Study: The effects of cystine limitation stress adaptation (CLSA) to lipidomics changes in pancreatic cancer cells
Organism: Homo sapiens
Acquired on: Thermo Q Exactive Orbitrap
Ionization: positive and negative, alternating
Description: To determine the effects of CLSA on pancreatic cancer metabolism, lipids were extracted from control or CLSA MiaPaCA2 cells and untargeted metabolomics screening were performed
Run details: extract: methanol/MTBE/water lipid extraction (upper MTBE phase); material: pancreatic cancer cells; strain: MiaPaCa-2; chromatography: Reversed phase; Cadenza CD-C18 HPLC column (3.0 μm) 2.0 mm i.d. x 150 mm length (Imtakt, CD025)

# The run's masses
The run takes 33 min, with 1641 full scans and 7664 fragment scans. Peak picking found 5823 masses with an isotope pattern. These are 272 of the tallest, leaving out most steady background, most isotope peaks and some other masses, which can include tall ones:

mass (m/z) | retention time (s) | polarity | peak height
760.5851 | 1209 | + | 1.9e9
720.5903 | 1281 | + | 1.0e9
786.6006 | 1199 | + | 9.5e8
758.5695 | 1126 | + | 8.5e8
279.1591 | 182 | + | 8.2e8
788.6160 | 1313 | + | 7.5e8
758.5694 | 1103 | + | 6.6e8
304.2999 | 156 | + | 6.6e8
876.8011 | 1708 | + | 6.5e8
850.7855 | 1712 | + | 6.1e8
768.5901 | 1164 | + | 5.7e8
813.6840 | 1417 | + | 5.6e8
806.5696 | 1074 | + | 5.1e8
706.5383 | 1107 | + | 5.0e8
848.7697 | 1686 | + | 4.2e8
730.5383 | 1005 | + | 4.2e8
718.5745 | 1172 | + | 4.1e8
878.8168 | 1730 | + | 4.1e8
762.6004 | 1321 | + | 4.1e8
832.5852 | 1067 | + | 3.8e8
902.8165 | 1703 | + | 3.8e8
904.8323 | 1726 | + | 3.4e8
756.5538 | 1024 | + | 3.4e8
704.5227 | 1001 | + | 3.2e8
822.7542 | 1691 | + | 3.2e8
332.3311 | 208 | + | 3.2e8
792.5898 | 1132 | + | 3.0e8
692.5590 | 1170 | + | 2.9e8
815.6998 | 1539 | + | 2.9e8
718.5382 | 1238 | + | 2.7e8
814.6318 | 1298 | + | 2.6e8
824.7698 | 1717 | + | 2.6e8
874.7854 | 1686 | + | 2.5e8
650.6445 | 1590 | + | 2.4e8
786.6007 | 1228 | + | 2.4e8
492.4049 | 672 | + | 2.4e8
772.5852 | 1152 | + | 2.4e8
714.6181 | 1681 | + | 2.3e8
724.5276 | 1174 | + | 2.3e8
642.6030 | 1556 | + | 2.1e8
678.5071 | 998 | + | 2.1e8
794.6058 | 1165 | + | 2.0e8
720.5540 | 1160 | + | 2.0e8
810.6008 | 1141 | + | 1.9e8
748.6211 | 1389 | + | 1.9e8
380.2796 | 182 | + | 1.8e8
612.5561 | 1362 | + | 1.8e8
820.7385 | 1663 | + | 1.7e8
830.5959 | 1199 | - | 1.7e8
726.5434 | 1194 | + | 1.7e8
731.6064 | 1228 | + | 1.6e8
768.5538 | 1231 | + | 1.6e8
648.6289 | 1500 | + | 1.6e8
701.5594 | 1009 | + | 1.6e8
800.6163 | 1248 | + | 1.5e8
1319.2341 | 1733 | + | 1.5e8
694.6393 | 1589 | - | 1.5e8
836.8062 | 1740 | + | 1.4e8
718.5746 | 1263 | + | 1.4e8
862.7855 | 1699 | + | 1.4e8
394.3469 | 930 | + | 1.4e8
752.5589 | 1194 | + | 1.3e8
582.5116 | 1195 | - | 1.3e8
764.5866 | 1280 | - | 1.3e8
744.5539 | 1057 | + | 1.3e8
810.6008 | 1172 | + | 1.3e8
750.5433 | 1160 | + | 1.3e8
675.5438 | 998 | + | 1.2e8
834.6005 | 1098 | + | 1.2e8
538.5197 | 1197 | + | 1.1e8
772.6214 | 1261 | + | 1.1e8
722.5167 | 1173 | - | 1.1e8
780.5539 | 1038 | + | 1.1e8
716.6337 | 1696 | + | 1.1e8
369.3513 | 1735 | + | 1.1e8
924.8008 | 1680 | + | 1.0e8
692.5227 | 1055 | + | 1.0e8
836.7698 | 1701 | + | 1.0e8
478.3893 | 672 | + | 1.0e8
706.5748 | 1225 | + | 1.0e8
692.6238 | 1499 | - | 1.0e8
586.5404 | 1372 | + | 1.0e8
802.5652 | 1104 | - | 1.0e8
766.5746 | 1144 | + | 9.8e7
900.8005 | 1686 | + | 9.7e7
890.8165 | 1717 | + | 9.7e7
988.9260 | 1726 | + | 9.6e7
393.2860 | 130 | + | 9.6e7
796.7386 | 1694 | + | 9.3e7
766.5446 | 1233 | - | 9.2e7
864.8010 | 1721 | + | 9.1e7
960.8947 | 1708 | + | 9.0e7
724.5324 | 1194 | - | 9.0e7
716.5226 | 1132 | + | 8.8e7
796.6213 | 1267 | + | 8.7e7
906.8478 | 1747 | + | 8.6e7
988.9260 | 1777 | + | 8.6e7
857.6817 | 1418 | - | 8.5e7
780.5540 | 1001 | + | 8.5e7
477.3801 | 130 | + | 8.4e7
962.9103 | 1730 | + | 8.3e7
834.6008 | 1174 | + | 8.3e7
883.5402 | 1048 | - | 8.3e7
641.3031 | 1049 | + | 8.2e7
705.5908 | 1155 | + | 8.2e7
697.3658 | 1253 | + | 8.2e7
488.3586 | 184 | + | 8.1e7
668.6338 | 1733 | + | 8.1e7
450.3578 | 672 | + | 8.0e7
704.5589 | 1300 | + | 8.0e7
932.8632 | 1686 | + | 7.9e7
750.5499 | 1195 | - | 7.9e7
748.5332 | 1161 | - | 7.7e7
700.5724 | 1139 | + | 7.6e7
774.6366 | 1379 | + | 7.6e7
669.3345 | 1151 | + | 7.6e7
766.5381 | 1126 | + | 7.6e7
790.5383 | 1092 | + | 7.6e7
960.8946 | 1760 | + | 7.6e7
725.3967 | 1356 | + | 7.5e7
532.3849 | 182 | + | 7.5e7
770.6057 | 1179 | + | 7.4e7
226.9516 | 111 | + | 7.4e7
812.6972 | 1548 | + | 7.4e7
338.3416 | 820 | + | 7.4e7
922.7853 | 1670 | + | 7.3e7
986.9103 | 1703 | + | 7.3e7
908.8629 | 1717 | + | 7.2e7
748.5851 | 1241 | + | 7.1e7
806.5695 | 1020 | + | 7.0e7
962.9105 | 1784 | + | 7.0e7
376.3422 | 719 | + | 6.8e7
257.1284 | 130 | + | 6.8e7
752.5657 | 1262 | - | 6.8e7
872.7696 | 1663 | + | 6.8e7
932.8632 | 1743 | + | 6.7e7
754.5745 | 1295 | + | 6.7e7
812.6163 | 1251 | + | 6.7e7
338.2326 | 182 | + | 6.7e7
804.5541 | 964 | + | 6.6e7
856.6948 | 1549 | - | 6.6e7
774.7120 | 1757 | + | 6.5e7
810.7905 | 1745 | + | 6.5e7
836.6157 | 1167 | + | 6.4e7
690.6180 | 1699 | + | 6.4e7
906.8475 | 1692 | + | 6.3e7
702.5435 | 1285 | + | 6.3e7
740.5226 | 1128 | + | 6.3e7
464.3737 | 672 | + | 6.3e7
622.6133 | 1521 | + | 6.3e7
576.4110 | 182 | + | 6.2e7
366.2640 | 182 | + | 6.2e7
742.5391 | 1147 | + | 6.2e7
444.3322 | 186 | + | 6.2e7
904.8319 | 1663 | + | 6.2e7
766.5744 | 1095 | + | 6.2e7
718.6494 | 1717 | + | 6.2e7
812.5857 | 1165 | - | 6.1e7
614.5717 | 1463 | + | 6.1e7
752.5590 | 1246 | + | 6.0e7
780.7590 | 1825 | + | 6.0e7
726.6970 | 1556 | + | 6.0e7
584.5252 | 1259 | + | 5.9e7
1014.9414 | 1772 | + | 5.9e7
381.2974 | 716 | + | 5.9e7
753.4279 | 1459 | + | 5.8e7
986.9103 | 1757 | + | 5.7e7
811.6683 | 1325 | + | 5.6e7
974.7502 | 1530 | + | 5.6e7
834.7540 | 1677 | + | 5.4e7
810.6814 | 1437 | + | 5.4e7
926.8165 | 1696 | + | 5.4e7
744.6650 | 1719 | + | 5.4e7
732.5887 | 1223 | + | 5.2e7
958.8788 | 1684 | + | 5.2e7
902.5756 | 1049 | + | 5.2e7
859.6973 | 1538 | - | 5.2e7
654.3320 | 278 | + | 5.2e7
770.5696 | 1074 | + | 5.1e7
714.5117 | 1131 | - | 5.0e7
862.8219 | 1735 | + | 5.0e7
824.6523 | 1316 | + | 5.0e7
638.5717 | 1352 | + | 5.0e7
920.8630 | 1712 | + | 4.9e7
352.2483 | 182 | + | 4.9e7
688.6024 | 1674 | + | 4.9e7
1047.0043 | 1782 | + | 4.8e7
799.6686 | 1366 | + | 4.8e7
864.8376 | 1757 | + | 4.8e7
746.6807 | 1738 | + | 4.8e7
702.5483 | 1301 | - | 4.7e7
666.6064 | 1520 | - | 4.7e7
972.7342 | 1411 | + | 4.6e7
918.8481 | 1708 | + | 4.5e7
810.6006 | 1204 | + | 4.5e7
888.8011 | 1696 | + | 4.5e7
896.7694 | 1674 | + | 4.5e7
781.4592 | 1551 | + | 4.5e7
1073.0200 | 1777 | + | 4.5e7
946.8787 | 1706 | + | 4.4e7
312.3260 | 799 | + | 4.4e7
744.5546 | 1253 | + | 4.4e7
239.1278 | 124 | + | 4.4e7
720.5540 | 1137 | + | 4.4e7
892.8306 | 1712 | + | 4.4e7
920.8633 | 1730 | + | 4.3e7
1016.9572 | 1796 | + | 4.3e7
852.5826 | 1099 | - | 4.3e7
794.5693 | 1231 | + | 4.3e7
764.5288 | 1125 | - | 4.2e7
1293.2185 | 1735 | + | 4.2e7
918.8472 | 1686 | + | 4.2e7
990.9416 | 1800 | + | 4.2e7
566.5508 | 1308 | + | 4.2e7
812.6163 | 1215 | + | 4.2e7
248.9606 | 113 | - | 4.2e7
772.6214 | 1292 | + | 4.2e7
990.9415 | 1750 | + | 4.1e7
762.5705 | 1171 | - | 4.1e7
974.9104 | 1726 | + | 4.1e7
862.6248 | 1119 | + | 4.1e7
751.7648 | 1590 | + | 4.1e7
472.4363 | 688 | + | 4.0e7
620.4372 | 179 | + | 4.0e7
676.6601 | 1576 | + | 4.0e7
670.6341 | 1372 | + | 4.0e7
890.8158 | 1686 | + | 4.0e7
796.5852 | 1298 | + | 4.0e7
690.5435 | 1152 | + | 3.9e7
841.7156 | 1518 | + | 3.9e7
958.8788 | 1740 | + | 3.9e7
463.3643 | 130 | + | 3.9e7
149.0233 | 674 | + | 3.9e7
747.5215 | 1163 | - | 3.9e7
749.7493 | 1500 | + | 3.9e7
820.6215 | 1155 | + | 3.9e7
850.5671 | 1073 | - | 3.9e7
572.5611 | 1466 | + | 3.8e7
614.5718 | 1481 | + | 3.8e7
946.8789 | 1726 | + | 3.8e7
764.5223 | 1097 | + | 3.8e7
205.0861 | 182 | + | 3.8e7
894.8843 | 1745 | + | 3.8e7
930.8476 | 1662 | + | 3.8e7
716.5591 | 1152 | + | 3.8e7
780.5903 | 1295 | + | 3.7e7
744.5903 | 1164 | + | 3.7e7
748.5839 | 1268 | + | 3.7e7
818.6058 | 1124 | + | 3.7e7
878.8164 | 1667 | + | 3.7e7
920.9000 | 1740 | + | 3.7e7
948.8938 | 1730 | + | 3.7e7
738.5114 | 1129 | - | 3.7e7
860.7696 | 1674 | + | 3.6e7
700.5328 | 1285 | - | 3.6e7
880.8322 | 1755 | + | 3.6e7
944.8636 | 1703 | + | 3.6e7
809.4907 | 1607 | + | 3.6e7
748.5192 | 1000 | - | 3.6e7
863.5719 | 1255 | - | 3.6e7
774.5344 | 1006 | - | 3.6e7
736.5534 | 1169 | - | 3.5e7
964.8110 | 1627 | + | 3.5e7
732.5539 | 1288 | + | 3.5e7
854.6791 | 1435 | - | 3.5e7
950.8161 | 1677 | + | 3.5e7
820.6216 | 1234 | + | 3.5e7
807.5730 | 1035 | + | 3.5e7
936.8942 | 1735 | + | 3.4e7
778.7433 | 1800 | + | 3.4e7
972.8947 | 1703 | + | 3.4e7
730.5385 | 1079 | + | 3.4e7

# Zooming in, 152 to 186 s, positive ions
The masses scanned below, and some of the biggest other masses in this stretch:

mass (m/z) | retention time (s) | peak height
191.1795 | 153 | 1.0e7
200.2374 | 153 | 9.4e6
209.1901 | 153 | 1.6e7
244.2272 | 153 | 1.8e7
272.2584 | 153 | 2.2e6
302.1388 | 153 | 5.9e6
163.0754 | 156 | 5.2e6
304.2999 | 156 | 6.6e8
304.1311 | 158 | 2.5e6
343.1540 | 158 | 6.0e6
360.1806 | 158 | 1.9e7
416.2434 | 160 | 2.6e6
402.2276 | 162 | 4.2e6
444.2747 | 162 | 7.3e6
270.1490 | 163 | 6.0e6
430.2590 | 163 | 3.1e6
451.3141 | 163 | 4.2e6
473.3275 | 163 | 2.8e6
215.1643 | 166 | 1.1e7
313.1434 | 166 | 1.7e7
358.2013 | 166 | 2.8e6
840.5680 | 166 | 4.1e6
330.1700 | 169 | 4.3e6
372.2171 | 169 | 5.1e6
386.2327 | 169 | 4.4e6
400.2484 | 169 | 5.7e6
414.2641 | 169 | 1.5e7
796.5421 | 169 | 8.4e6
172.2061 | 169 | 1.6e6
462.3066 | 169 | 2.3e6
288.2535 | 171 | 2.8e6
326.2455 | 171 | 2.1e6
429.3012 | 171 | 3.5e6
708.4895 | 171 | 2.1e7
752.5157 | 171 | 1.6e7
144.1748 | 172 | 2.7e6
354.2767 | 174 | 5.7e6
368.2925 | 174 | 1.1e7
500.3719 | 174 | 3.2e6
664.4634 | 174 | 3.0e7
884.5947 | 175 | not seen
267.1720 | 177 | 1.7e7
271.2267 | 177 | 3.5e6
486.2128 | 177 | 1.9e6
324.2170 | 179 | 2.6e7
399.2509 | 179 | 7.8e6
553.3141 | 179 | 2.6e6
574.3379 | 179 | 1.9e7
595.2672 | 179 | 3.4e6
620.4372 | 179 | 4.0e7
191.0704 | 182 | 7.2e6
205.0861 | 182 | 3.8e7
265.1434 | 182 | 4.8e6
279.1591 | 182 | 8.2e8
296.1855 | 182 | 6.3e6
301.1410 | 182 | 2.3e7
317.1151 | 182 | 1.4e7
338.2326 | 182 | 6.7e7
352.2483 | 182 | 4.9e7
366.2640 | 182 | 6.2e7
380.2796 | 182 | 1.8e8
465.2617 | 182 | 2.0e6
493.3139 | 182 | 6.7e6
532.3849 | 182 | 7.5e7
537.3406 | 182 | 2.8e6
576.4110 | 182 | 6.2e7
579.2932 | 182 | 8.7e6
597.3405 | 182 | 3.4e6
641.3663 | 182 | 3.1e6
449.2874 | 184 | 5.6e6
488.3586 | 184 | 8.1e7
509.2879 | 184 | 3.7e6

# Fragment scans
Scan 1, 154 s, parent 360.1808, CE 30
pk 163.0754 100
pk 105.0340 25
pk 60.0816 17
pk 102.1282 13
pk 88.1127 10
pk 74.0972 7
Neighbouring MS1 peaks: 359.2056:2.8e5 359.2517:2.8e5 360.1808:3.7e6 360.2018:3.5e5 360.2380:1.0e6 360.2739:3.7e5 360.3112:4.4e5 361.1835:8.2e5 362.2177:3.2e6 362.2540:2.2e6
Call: Tentatively Di(propylene glycol) dibenzoate, CC(COCC(C)OC(=O)c1ccccc1)OC(=O)c1ccccc1 (C20H22O5, [M+NH4]+). Class: Benzene and substituted derivatives.
Fragment ions:
163.0754 C10H11O2+
105.0340 C7H5O+
Structure candidates for C20H22O5 [M+NH4]+, most likely first:
Di(propylene glycol) dibenzoate, CC(COCC(C)OC(=O)c1ccccc1)OC(=O)c1ccccc1, p=0.59
2-(2-benzoyloxypropoxy)propyl benzoate, CC(COC(=O)c1ccccc1)OCC(C)OC(=O)c1ccccc1, p=0.14
2-(1-benzoyloxypropan-2-yloxy)propyl benzoate, CC(COC(=O)c1ccccc1)OC(C)COC(=O)c1ccccc1, p=0.06
3-(3-benzoyloxypropoxy)propyl benzoate, O=C(OCCCOCCCOC(=O)c1ccccc1)c1ccccc1, p=0.04
other, p=0.17

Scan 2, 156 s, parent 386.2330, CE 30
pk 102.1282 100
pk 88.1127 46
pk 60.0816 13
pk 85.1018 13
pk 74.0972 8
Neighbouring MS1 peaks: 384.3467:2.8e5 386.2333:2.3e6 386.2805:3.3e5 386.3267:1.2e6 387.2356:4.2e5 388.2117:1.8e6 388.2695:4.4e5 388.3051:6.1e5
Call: The ion is best explained as C23H32NO4+.
Fragment ions:
102.1282 C6H16N+
88.1127 C5H14N+
85.1018 C6H13+
74.0972 C4H12N+
60.0816 C3H10N+

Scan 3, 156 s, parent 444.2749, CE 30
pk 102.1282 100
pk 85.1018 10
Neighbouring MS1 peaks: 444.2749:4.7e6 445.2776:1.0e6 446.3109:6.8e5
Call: Ranked ion formulas (unconfirmed): C26H38NO5+ 0.89. Assuming C26H38NO5+: assigned product ions: 102.1282 C6H16N+, 85.1018 C6H13+.

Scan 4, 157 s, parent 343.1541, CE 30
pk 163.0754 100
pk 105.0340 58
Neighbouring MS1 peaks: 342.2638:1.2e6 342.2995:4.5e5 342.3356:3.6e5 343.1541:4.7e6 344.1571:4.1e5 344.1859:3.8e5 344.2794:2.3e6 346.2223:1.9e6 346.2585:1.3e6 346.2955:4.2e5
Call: Elutes with scan 1, and together they fit one molecule, C20H22O5, as [M+NH4]+ there and [M+H]+ here. That would make the ion C20H23O5+.
Fragment ions:
163.0754 C10H11O2+
105.0340 C7H5O+

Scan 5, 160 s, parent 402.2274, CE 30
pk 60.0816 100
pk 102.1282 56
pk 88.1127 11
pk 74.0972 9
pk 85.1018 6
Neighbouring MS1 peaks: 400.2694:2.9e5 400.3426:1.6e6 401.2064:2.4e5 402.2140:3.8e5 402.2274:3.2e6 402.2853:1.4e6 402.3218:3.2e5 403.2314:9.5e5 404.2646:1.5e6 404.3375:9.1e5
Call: Fragments with one fitting formula: 102.1282 C6H16N+, 88.1127 C5H14N+, 85.1018 C6H13+, 74.0972 C4H12N+.

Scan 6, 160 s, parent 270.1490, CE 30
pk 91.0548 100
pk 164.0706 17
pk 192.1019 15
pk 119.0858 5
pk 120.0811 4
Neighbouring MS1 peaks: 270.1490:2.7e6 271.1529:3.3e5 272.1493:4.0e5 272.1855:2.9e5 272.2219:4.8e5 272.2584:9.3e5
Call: Likely formula C17H19NO2 ([M+H]+, ion C17H20NO2+).
Fragment ions:
192.1019 C11H14NO2+ loss of C6H6
164.0706 C9H10NO2+
120.0811 C8H10N+
119.0858 C9H11+
91.0548 C7H7+

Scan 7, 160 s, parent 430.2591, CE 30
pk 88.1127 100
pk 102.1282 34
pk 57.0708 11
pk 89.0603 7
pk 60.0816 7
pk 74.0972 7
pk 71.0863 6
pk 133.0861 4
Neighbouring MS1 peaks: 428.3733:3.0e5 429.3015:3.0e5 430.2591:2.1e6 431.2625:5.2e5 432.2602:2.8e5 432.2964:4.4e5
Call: Formula only (level 4): ion C25H36NO5+; adduct uncertain.
Fragment ions:
102.1282 C6H16N+
88.1127 C5H14N+
74.0972 C4H12N+
71.0863 C5H11+
60.0816 C3H10N+
57.0708 C4H9+

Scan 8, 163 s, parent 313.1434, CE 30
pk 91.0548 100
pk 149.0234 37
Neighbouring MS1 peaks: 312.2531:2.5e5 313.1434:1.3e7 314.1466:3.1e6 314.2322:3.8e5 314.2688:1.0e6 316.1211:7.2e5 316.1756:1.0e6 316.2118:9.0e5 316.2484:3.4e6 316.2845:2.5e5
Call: [M+H]+ of C19H20O4; probably Benzyl butyl phthalate, CCCCOC(=O)c1ccccc1C(=O)OCc1ccccc1 or a near isomer. Class: Benzene and substituted derivatives.
Fragment ions:
149.0234 C8H5O3+
91.0548 C7H7+

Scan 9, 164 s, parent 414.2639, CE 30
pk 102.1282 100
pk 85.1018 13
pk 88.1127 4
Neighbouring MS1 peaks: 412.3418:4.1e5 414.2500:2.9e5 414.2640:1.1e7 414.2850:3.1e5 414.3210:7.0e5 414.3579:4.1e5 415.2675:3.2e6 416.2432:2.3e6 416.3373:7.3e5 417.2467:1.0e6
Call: Ranked ion formulas (unconfirmed): C25H36NO4+ 0.87. Assuming C25H36NO4+: fragments: 102.1282 C6H16N+, 88.1127 C5H14N+, 85.1018 C6H13+.

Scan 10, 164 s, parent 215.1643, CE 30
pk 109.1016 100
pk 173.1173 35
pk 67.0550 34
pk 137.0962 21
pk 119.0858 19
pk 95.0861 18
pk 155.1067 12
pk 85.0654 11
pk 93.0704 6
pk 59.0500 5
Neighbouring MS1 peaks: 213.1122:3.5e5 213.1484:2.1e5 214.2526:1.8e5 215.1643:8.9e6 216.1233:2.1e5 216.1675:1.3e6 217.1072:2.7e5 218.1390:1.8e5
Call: Likely formula C12H22O3 ([M+H]+, ion C12H23O3+).
Fragment ions:
173.1173 C9H17O3+ loss of C3H6
155.1067 C9H15O2+ loss of C3H8O
137.0962 C9H13O+
119.0858 C9H11+
109.1016 C8H13+
95.0861 C7H11+
93.0704 C7H9+
85.0654 C5H9O+
67.0550 C5H7+
59.0500 C3H7O+

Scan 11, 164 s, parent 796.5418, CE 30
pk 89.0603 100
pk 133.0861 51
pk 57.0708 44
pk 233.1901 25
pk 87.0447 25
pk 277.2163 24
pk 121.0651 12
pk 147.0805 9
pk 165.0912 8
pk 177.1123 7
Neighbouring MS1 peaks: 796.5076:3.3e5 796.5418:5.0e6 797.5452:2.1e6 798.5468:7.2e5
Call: Likely formula C40H74O14 ([M+NH4]+, ion C40H78NO14+).
Fragment ions:
277.2163 C18H29O2+
233.1901 C16H25O+
177.1123 C8H17O4+
165.0912 C10H13O2+
147.0805 C10H11O+
133.0861 C6H13O3+
121.0651 C8H9O+
89.0603 C4H9O2+
87.0447 C4H7O2+
57.0708 C4H9+
Structure candidates for C40H74O14 [M+NH4]+, most likely first:
Triton X-100.13, CC(C)(C)CC(C)(C)c1ccc(OCCOCCOCCOCCOCCOCCOCCOCCOCCOCCOCCOCCOCCO)cc1, p=0.48
CCCCCCCCc1ccc(OCCOCCOCCOCCOCCOCCOCCOCCOCCOCCOCCOCCOCCO)cc1, p=0.15
other, p=0.37

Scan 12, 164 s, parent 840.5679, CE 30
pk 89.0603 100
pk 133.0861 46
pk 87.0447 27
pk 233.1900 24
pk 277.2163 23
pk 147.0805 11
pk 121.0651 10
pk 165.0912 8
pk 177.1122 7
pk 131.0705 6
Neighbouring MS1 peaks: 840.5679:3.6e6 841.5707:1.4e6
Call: Likely formula C42H78O15 ([M+NH4]+, ion C42H82NO15+).
Fragment ions:
277.2163 C18H29O2+
233.1900 C16H25O+
177.1122 C8H17O4+
165.0912 C10H13O2+
147.0805 C10H11O+
133.0861 C6H13O3+
131.0705 C6H11O3+
121.0651 C8H9O+
89.0603 C4H9O2+
87.0447 C4H7O2+

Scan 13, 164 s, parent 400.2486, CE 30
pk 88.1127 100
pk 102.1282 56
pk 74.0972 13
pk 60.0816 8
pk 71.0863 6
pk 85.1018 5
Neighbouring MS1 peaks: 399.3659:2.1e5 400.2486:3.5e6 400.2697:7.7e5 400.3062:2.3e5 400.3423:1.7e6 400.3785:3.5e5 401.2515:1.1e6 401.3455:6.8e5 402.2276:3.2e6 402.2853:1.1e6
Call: Ranked ion formulas (unconfirmed): C24H34NO4+ 0.86. Assuming C24H34NO4+: fragments: 102.1282 C6H16N+, 88.1127 C5H14N+, 85.1018 C6H13+, 74.0972 C4H12N+, 71.0863 C5H11+, 60.0816 C3H10N+.

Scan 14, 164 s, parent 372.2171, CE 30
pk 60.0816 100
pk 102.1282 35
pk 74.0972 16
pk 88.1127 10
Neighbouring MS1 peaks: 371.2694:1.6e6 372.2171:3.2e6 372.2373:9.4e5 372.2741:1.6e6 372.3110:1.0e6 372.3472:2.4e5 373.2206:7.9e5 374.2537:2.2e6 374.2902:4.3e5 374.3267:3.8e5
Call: Ion formula probably C22H30NO4+. The spectrum may be mixed.

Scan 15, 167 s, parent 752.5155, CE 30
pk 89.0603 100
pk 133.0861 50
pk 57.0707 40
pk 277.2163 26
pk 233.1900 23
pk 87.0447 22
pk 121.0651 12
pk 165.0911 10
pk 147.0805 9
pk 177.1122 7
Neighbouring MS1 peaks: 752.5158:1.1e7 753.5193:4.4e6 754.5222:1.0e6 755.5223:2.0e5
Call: [M+NH4]+ of C38H70O13, probably CC(C)(C)CC(C)(C)c1ccc(OCCOCCOCCOCCOCCOCCOCCOCCOCCOCCOCCOCCO)cc1.
Fragment ions:
277.2163 C18H29O2+
233.1900 C16H25O+
177.1122 C8H17O4+
165.0911 C10H13O2+
147.0805 C10H11O+
133.0861 C6H13O3+
121.0651 C8H9O+
89.0603 C4H9O2+
87.0447 C4H7O2+
57.0707 C4H9+
Structure candidates for C38H70O13 [M+NH4]+, most likely first:
CC(C)(C)CC(C)(C)c1ccc(OCCOCCOCCOCCOCCOCCOCCOCCOCCOCCOCCOCCO)cc1, p=0.75
CCCCCCCCc1ccc(OCCOCCOCCOCCOCCOCCOCCOCCOCCOCCOCCOCCO)cc1, p=0.04
other, p=0.21

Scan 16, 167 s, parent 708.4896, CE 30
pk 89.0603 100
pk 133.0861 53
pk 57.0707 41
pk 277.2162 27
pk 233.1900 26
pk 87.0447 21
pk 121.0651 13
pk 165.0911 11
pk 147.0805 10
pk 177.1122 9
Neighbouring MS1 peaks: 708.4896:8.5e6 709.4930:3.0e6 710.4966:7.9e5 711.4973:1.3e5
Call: [M+NH4]+ of C36H66O12, probably Octoxynol-11, CC(C)(C)CC(C)(C)c1ccc(OCCOCCOCCOCCOCCOCCOCCOCCOCCOCCOCCO)cc1. Class: Benzene and substituted derivatives.
Fragment ions:
277.2162 C18H29O2+
233.1900 C16H25O+
177.1122 C8H17O4+
165.0911 C10H13O2+
147.0805 C10H11O+
133.0861 C6H13O3+
121.0651 C8H9O+
89.0603 C4H9O2+
87.0447 C4H7O2+
57.0707 C4H9+
Structure candidates for C36H66O12 [M+NH4]+, most likely first:
Octoxynol-11, CC(C)(C)CC(C)(C)c1ccc(OCCOCCOCCOCCOCCOCCOCCOCCOCCOCCOCCO)cc1, p=0.76
CCCCCCCCc1ccc(OCCOCCOCCOCCOCCOCCOCCOCCOCCOCCOCCO)cc1, p=0.03
other, p=0.21

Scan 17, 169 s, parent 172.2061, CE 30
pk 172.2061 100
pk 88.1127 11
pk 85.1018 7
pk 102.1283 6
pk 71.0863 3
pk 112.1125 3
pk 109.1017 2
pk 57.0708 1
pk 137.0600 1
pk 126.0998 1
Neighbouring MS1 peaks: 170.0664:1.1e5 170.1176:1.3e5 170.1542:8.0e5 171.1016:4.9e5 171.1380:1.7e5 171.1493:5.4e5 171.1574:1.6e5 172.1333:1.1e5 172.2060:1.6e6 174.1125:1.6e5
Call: Ion formula probably C11H26N+. This spectrum alone may not be enough to confirm it.
Fragment ions:
172.2061 precursor
102.1283 C6H16N+ loss of C5H10
88.1127 C5H14N+ loss of C6H12
85.1018 C6H13+ loss of C5H13N
71.0863 C5H11+
57.0708 C4H9+
Structure candidates for C11H25N [M+H]+, most likely first:
3-methyl-N-pentan-2-ylpentan-2-amine, CCCC(C)NC(C)C(C)CC, p=0.23
other, p=0.77

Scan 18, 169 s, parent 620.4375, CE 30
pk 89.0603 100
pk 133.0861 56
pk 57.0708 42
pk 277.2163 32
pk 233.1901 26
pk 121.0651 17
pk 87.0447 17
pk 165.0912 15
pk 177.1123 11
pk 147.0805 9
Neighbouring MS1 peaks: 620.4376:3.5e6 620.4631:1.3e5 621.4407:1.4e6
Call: Likely formula C32H58O10 ([M+NH4]+, ion C32H62NO10+).
Fragment ions:
277.2163 C18H29O2+
233.1901 C16H25O+
177.1123 C8H17O4+
165.0912 C10H13O2+
147.0805 C10H11O+
133.0861 C6H13O3+
121.0651 C8H9O+
89.0603 C4H9O2+
87.0447 C4H7O2+
57.0708 C4H9+
Structure candidates for C32H58O10 [M+NH4]+, most likely first:
Igepal CA, CC(C)(C)CC(C)(C)c1ccc(OCCOCCOCCOCCOCCOCCOCCOCCOCCO)cc1, p=0.48
CCCCCCCCc1ccc(OCCOCCOCCOCCOCCOCCOCCOCCOCCO)cc1, p=0.10
other, p=0.42

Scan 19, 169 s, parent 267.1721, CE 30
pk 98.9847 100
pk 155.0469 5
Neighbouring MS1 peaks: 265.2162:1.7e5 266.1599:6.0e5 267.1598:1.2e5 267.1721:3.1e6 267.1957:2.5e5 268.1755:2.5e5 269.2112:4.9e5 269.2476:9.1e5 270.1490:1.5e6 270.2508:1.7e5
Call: [M+H]+ of C12H27O4P, probably Tributyl phosphate, CCCCOP(=O)(OCCCC)OCCCC.
Fragment ions:
155.0469 C4H12O4P+
98.9847 H4O4P+
Structure candidates for C12H27O4P [M+H]+, most likely first:
Tributyl phosphate, CCCCOP(=O)(OCCCC)OCCCC, p=0.90
other, p=0.10

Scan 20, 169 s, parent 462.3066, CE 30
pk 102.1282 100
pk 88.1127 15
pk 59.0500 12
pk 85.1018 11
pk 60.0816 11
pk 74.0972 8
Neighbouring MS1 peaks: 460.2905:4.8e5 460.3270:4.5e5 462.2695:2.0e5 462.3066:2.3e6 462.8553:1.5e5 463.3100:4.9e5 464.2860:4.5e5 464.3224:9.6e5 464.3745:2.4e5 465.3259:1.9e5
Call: Ranked ion formulas (unconfirmed): C23H44NO8+ 0.82. Assuming C23H44NO8+: fragment formulas: 85.1018 C6H13+, 59.0500 C3H7O+.

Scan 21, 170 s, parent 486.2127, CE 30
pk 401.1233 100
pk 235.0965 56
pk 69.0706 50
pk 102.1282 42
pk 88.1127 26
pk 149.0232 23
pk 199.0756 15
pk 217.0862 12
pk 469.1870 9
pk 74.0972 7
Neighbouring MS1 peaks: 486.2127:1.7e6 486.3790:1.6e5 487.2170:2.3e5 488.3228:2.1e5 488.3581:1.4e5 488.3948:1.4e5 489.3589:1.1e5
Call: Ranked ion formulas (unconfirmed): C26H32NO8+ 0.87. Assuming C26H32NO8+: assigned product ions: 469.1870 C26H29O8+, 401.1233 C21H21O8+, 235.0965 C13H15O4+, 217.0862 C13H13O3+, 199.0756 C13H11O2+, 149.0232 C8H5O3+, 69.0706 C5H9+.

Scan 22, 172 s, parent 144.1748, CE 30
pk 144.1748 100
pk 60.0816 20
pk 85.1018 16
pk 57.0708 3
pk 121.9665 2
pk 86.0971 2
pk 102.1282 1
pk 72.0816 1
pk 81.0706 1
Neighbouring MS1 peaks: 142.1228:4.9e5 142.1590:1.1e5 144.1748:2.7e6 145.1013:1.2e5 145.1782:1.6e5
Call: Ion formula probably C9H22N+. This spectrum alone may not be enough to confirm it.
Fragment ions:
144.1748 precursor
102.1282 C6H16N+ loss of C3H6
86.0971 C5H12N+ loss of C4H10
85.1018 C6H13+ loss of C3H9N
72.0816 C4H10N+ loss of C5H12
60.0816 C3H10N+ loss of C6H12
57.0708 C4H9+ loss of C5H13N

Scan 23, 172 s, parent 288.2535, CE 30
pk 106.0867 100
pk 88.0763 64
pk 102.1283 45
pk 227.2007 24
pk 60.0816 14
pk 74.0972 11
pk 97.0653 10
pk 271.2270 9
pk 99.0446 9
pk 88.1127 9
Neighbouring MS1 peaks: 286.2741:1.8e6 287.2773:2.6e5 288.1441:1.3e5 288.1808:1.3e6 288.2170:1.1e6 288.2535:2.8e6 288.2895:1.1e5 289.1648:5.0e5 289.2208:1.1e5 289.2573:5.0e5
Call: Ion formula C16H34NO3+; adduct and structure open.
Fragment ions:
271.2270 C16H31O3+ loss of NH3
227.2007 C14H27O2+ loss of C2H7NO
99.0446 C5H7O2+
97.0653 C6H9O+

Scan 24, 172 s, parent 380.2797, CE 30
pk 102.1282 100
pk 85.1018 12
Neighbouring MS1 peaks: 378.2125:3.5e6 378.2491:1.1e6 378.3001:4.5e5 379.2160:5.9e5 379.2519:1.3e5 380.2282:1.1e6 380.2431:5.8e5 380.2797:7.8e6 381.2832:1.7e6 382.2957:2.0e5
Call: Ion formula probably C22H38NO4+.
Fragment ions:
102.1282 C6H16N+
85.1018 C6H13+

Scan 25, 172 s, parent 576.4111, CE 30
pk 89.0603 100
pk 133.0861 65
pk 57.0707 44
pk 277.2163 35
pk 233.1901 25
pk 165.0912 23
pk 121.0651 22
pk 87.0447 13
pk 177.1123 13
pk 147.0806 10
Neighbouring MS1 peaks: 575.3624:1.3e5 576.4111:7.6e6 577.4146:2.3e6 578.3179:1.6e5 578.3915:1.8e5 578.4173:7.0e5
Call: Tentatively Anapoe-X-114, CC(C)(C)CC(C)(C)c1ccc(OCCOCCOCCOCCOCCOCCOCCOCCO)cc1 (C30H54O9, [M+NH4]+).
Fragment ions:
277.2163 C18H29O2+
233.1901 C16H25O+
177.1123 C8H17O4+
165.0912 C10H13O2+
147.0806 C10H11O+
133.0861 C6H13O3+
121.0651 C8H9O+
89.0603 C4H9O2+
87.0447 C4H7O2+
57.0707 C4H9+
Structure candidates for C30H54O9 [M+NH4]+, most likely first:
Anapoe-X-114, CC(C)(C)CC(C)(C)c1ccc(OCCOCCOCCOCCOCCOCCOCCOCCO)cc1, p=0.53
CCCCCCCCc1ccc(OCCOCCOCCOCCOCCOCCOCCOCCO)cc1, p=0.11
other, p=0.36

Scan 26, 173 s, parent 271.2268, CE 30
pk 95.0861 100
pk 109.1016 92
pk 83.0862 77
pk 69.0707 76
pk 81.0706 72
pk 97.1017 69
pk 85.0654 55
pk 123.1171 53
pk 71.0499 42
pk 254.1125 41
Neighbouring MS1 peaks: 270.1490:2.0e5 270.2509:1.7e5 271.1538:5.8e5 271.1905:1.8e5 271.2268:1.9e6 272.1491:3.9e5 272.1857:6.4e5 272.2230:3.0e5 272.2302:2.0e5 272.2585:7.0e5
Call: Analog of FA 18:2;O; mass difference -26.0157, -C2H2. Formula C16H30O3, [M+H]+. Most simply C2H2 fewer, position undetermined. The scaffold is a hypothesis.
Fragment ions:
123.1171 C9H15+
109.1016 C8H13+
97.1017 C7H13+
95.0861 C7H11+
85.0654 C5H9O+
83.0862 C6H11+
81.0706 C6H9+
71.0499 C4H7O+
69.0707 C5H9+

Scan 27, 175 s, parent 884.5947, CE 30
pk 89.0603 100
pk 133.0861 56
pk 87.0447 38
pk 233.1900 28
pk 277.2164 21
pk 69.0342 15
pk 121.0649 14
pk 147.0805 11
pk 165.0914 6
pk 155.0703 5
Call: Tentatively CC(C)(C)CC(C)(C)c1ccc(OCCOCCOCCOCCOCCOCCOCCOCCOCCOCCOCCOCCOCCOCCOCCO)cc1 (C44H82O16, [M+NH4]+).
Fragment ions:
277.2164 C18H29O2+
233.1900 C16H25O+
165.0914 C10H13O2+
155.0703 C8H11O3+
147.0805 C10H11O+
133.0861 C6H13O3+
121.0649 C8H9O+
89.0603 C4H9O2+
87.0447 C4H7O2+
69.0342 C4H5O+
Structure candidates for C44H82O16 [M+NH4]+, most likely first:
CC(C)(C)CC(C)(C)c1ccc(OCCOCCOCCOCCOCCOCCOCCOCCOCCOCCOCCOCCOCCOCCOCCO)cc1, p=0.54
other, p=0.46

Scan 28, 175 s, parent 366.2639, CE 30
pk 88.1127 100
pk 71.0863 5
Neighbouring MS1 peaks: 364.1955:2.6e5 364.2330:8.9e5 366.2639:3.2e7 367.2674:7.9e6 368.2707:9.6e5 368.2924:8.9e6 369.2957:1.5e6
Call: Ion formula probably C21H36NO4+.
Fragment ions:
88.1127 C5H14N+
71.0863 C5H11+

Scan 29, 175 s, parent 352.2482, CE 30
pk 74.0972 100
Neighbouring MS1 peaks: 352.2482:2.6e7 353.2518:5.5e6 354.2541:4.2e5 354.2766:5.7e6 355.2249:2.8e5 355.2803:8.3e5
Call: Ion formula C20H34NO4+; adduct and structure open.
Fragment ions:
74.0972 C4H12N+
Structure candidates for C20H33NO4 [M+H]+, most likely first:
CCCOc1cc(O)ccc1C(=O)OCC(C(C)CC)N(CC)CC, p=0.12
other, p=0.88

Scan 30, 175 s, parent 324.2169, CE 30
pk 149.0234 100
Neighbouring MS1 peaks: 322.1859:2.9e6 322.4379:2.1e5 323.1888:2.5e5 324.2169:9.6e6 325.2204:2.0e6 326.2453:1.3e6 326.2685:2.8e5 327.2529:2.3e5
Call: Tentatively 2-O-(3-methylbutyl) 1-O-pentyl benzene-1,2-dicarboxylate, CCCCCOC(=O)c1ccccc1C(=O)OCCC(C)C or a related isomer (C18H26O4, [M+NH4]+).
Fragment ions:
149.0234 C8H5O3+

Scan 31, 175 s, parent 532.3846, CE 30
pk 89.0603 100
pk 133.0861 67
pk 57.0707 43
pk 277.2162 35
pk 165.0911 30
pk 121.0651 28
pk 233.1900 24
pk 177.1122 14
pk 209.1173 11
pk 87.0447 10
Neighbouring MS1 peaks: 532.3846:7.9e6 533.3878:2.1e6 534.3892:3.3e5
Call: [M+NH4]+ of C28H50O8, probably CC(C)(C)CC(C)(C)c1ccc(OCCOCCOCCOCCOCCOCCOCCO)cc1.
Fragment ions:
277.2162 C18H29O2+
233.1900 C16H25O+
209.1173 C12H17O3+
165.0911 C10H13O2+
121.0651 C8H9O+
87.0447 C4H7O2+
57.0707 C4H9+
Structure candidates for C28H50O8 [M+NH4]+, most likely first:
CC(C)(C)CC(C)(C)c1ccc(OCCOCCOCCOCCOCCOCCOCCO)cc1, p=0.78
other, p=0.22

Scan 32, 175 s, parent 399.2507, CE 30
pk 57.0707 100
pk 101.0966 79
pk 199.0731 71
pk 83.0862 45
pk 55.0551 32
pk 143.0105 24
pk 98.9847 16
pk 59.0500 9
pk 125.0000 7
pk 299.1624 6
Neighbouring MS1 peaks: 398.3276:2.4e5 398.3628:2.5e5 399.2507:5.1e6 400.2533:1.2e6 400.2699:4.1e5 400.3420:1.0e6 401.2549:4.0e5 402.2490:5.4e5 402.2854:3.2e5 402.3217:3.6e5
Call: C18H39O7P, seen as [M+H]+. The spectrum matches Tri(butoxyethyl)phosphate, C(COCCCC)OP(=O)(OCCOCCCC)OCCOCCCC (MSI level 2).
Fragment ions:
299.1624 C12H28O6P+
199.0731 C6H16O5P+
143.0105 C2H8O5P+
125.0000 C2H6O4P+
101.0966 C6H13O+
98.9847 H4O4P+
83.0862 C6H11+
59.0500 C3H7O+
57.0707 C4H9+
55.0551 C4H7+

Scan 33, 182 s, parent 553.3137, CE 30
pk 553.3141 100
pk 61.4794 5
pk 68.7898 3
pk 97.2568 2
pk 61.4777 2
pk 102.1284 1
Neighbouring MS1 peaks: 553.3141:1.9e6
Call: Elutes with scan 31, and together they fit one molecule, C28H50O8, as [M+NH4]+ there and [M+K]+ here. The ion is then C28H50KO8+.

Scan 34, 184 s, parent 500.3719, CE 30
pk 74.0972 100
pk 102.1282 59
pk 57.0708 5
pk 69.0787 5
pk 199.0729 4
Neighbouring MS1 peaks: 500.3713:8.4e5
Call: Ranked ion formulas (unconfirmed): C31H50NO4+ 0.25. Fragments with one fitting formula: 102.1282 C6H16N+, 74.0972 C4H12N+.

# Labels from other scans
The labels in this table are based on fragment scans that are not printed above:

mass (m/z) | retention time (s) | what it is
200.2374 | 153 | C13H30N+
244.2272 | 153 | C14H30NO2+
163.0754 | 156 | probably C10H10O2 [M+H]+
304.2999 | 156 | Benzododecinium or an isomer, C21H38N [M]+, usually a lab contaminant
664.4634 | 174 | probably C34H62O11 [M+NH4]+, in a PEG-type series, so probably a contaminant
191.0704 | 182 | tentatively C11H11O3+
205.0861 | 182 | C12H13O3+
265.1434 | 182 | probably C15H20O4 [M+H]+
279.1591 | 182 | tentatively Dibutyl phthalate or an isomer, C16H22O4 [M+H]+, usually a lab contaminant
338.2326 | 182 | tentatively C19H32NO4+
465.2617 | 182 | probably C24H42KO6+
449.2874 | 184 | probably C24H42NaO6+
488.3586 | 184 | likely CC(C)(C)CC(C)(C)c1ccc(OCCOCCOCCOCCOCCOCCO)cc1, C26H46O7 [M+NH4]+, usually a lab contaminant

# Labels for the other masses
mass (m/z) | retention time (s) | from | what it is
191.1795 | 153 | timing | probably [M+H-2H2O]+ of the molecule that gives 244.2272 (C14H26O2)
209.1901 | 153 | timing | probably [M+H-H2O]+ of the molecule that gives 244.2272 (C14H26O2)
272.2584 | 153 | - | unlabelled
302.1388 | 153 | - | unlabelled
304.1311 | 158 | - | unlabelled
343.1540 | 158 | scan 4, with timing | probably [M+H]+ of the molecule that gives 360.1806 (tentatively Di(propylene glycol) dibenzoate), usually a lab contaminant
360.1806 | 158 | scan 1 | tentatively Di(propylene glycol) dibenzoate, C20H22O5 [M+NH4]+, usually a lab contaminant
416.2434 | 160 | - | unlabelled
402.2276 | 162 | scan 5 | unlabelled
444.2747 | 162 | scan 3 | unlabelled
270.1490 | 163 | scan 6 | probably C17H19NO2 [M+H]+
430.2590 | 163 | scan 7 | C25H36NO5+
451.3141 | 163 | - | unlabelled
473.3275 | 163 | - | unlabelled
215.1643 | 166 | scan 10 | probably C12H22O3 [M+H]+
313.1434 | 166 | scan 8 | likely Benzyl butyl phthalate or an isomer, C19H20O4 [M+H]+, usually a lab contaminant
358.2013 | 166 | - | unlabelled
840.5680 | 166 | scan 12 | probably C42H78O15 [M+NH4]+, in a PEG-type series, so probably a contaminant
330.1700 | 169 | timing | probably [M+NH4]+ of the molecule that gives 313.1434 (likely Benzyl butyl phthalate or an isomer), usually a lab contaminant
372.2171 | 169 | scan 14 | tentatively C22H30NO4+ (the spectrum may be mixed)
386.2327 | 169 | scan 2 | C23H32NO4+
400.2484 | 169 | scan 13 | unlabelled
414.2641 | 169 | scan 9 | unlabelled
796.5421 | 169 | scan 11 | probably C40H74O14 [M+NH4]+, in a PEG-type series, so probably a contaminant
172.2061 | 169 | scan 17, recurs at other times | tentatively C11H26N+ (perhaps background, or a peak's tail)
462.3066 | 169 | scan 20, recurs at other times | unlabelled (perhaps background, or a peak's tail)
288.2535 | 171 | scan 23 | C16H34NO3+
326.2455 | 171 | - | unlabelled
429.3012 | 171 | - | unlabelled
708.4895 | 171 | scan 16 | likely Octoxynol-11, C36H66O12 [M+NH4]+, usually a lab contaminant
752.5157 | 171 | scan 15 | likely CC(C)(C)CC(C)(C)c1ccc(OCCOCCOCCOCCOCCOCCOCCOCCOCCOCCOCCOCCO)cc1, C38H70O13 [M+NH4]+, usually a lab contaminant
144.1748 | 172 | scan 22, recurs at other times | tentatively C9H22N+ (perhaps background, or a peak's tail)
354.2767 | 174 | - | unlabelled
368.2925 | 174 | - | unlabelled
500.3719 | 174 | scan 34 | unlabelled
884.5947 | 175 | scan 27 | tentatively CC(C)(C)CC(C)(C)c1ccc(OCCOCCOCCOCCOCCOCCOCCOCCOCCOCCOCCOCCOCCOCCOCCO)cc1, C44H82O16 [M+NH4]+, usually a lab contaminant (not in the survey scan, so doubtful)
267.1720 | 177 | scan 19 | likely Tributyl phosphate, C12H27O4P [M+H]+, usually a lab contaminant
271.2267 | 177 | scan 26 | probably C16H30O3 [M+H]+
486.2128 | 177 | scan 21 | unlabelled
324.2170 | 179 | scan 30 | tentatively 2-O-(3-methylbutyl) 1-O-pentyl benzene-1,2-dicarboxylate or an isomer, C18H26O4 [M+NH4]+, usually a lab contaminant
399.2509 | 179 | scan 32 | putatively Tri(butoxyethyl)phosphate, C18H39O7P [M+H]+, usually a lab contaminant
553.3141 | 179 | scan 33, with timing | probably [M+K]+ of the molecule that gives 532.3849 (C28H50O8), usually a lab contaminant
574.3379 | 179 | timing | probably [2M+NH4]+ of the molecule that gives 279.1591 (tentatively Dibutyl phthalate or an isomer), usually a lab contaminant
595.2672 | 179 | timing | probably [2M+K]+ of the molecule that gives 279.1591 (tentatively Dibutyl phthalate or an isomer), usually a lab contaminant
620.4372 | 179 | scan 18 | probably C32H58O10 [M+NH4]+, in a PEG-type series, so probably a contaminant
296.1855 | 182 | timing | probably [M+NH4]+ of the molecule that gives 279.1591 (tentatively Dibutyl phthalate or an isomer), usually a lab contaminant
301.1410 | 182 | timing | probably [M+Na]+ of the molecule that gives 279.1591 (tentatively Dibutyl phthalate or an isomer), usually a lab contaminant
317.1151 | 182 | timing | probably [M+K]+ of the molecule that gives 279.1591 (tentatively Dibutyl phthalate or an isomer), usually a lab contaminant
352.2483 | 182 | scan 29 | C20H34NO4+
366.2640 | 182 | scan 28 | tentatively C21H36NO4+
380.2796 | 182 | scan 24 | tentatively C22H38NO4+
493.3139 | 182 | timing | probably [M+Na]+ of the molecule that gives 488.3586 (C26H46O7), usually a lab contaminant
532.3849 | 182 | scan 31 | likely CC(C)(C)CC(C)(C)c1ccc(OCCOCCOCCOCCOCCOCCOCCO)cc1, C28H50O8 [M+NH4]+, usually a lab contaminant
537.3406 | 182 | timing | probably [M+Na]+ of the molecule that gives 532.3849 (C28H50O8), usually a lab contaminant
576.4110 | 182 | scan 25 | tentatively Anapoe-X-114, C30H54O9 [M+NH4]+, usually a lab contaminant
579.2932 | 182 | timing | probably [2M+Na]+ of the molecule that gives 279.1591 (tentatively Dibutyl phthalate or an isomer), usually a lab contaminant
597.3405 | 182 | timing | probably [M+K]+ of the molecule that gives 576.4110 (tentatively Anapoe-X-114), usually a lab contaminant
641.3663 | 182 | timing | probably [M+K]+ of the molecule that gives 620.4372 (C32H58O10), in a PEG-type series, so probably a contaminant
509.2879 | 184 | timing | probably [M+K]+ of the molecule that gives 488.3586 (C26H46O7), usually a lab contaminant

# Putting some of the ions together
- At 153 s, 3 masses probably come from one molecule, C14H26O2: 244.2272 [M+NH4]+, 209.1901 [M+H-H2O]+ and 191.1795 [M+H-2H2O]+.
- At 158 s, 2 masses probably come from one molecule, tentatively Di(propylene glycol) dibenzoate (C20H22O5), usually a lab contaminant: 360.1806 [M+NH4]+ and 343.1540 [M+H]+.
- At 166 s, 2 masses probably come from one molecule, likely Benzyl butyl phthalate or an isomer (C19H20O4), usually a lab contaminant: 313.1434 [M+H]+ and 330.1700 [M+NH4]+.
- At 179 s, 2 masses probably come from one molecule, C32H58O10, in a PEG-type series, so probably a contaminant: 620.4372 [M+NH4]+ and 641.3663 [M+K]+.
- At 182 s, 3 masses probably come from one molecule, likely CC(C)(C)CC(C)(C)c1ccc(OCCOCCOCCOCCOCCOCCOCCO)cc1 (C28H50O8), usually a lab contaminant: 532.3849 [M+NH4]+, 537.3406 [M+Na]+ and 553.3141 [M+K]+.
- At 182 s, 2 masses probably come from one molecule, tentatively Anapoe-X-114 (C30H54O9), usually a lab contaminant: 576.4110 [M+NH4]+ and 597.3405 [M+K]+.
- At 182 s, 7 masses probably come from one molecule, tentatively Dibutyl phthalate or an isomer (C16H22O4), usually a lab contaminant: 279.1591 [M+H]+, 301.1410 [M+Na]+, 296.1855 [M+NH4]+, 317.1151 [M+K]+, 579.2932 [2M+Na]+, 574.3379 [2M+NH4]+ and 595.2672 [2M+K]+.
- At 184 s, 3 masses probably come from one molecule, likely CC(C)(C)CC(C)(C)c1ccc(OCCOCCOCCOCCOCCOCCO)cc1 (C26H46O7), usually a lab contaminant: 488.3586 [M+NH4]+, 493.3139 [M+Na]+ and 509.2879 [M+K]+.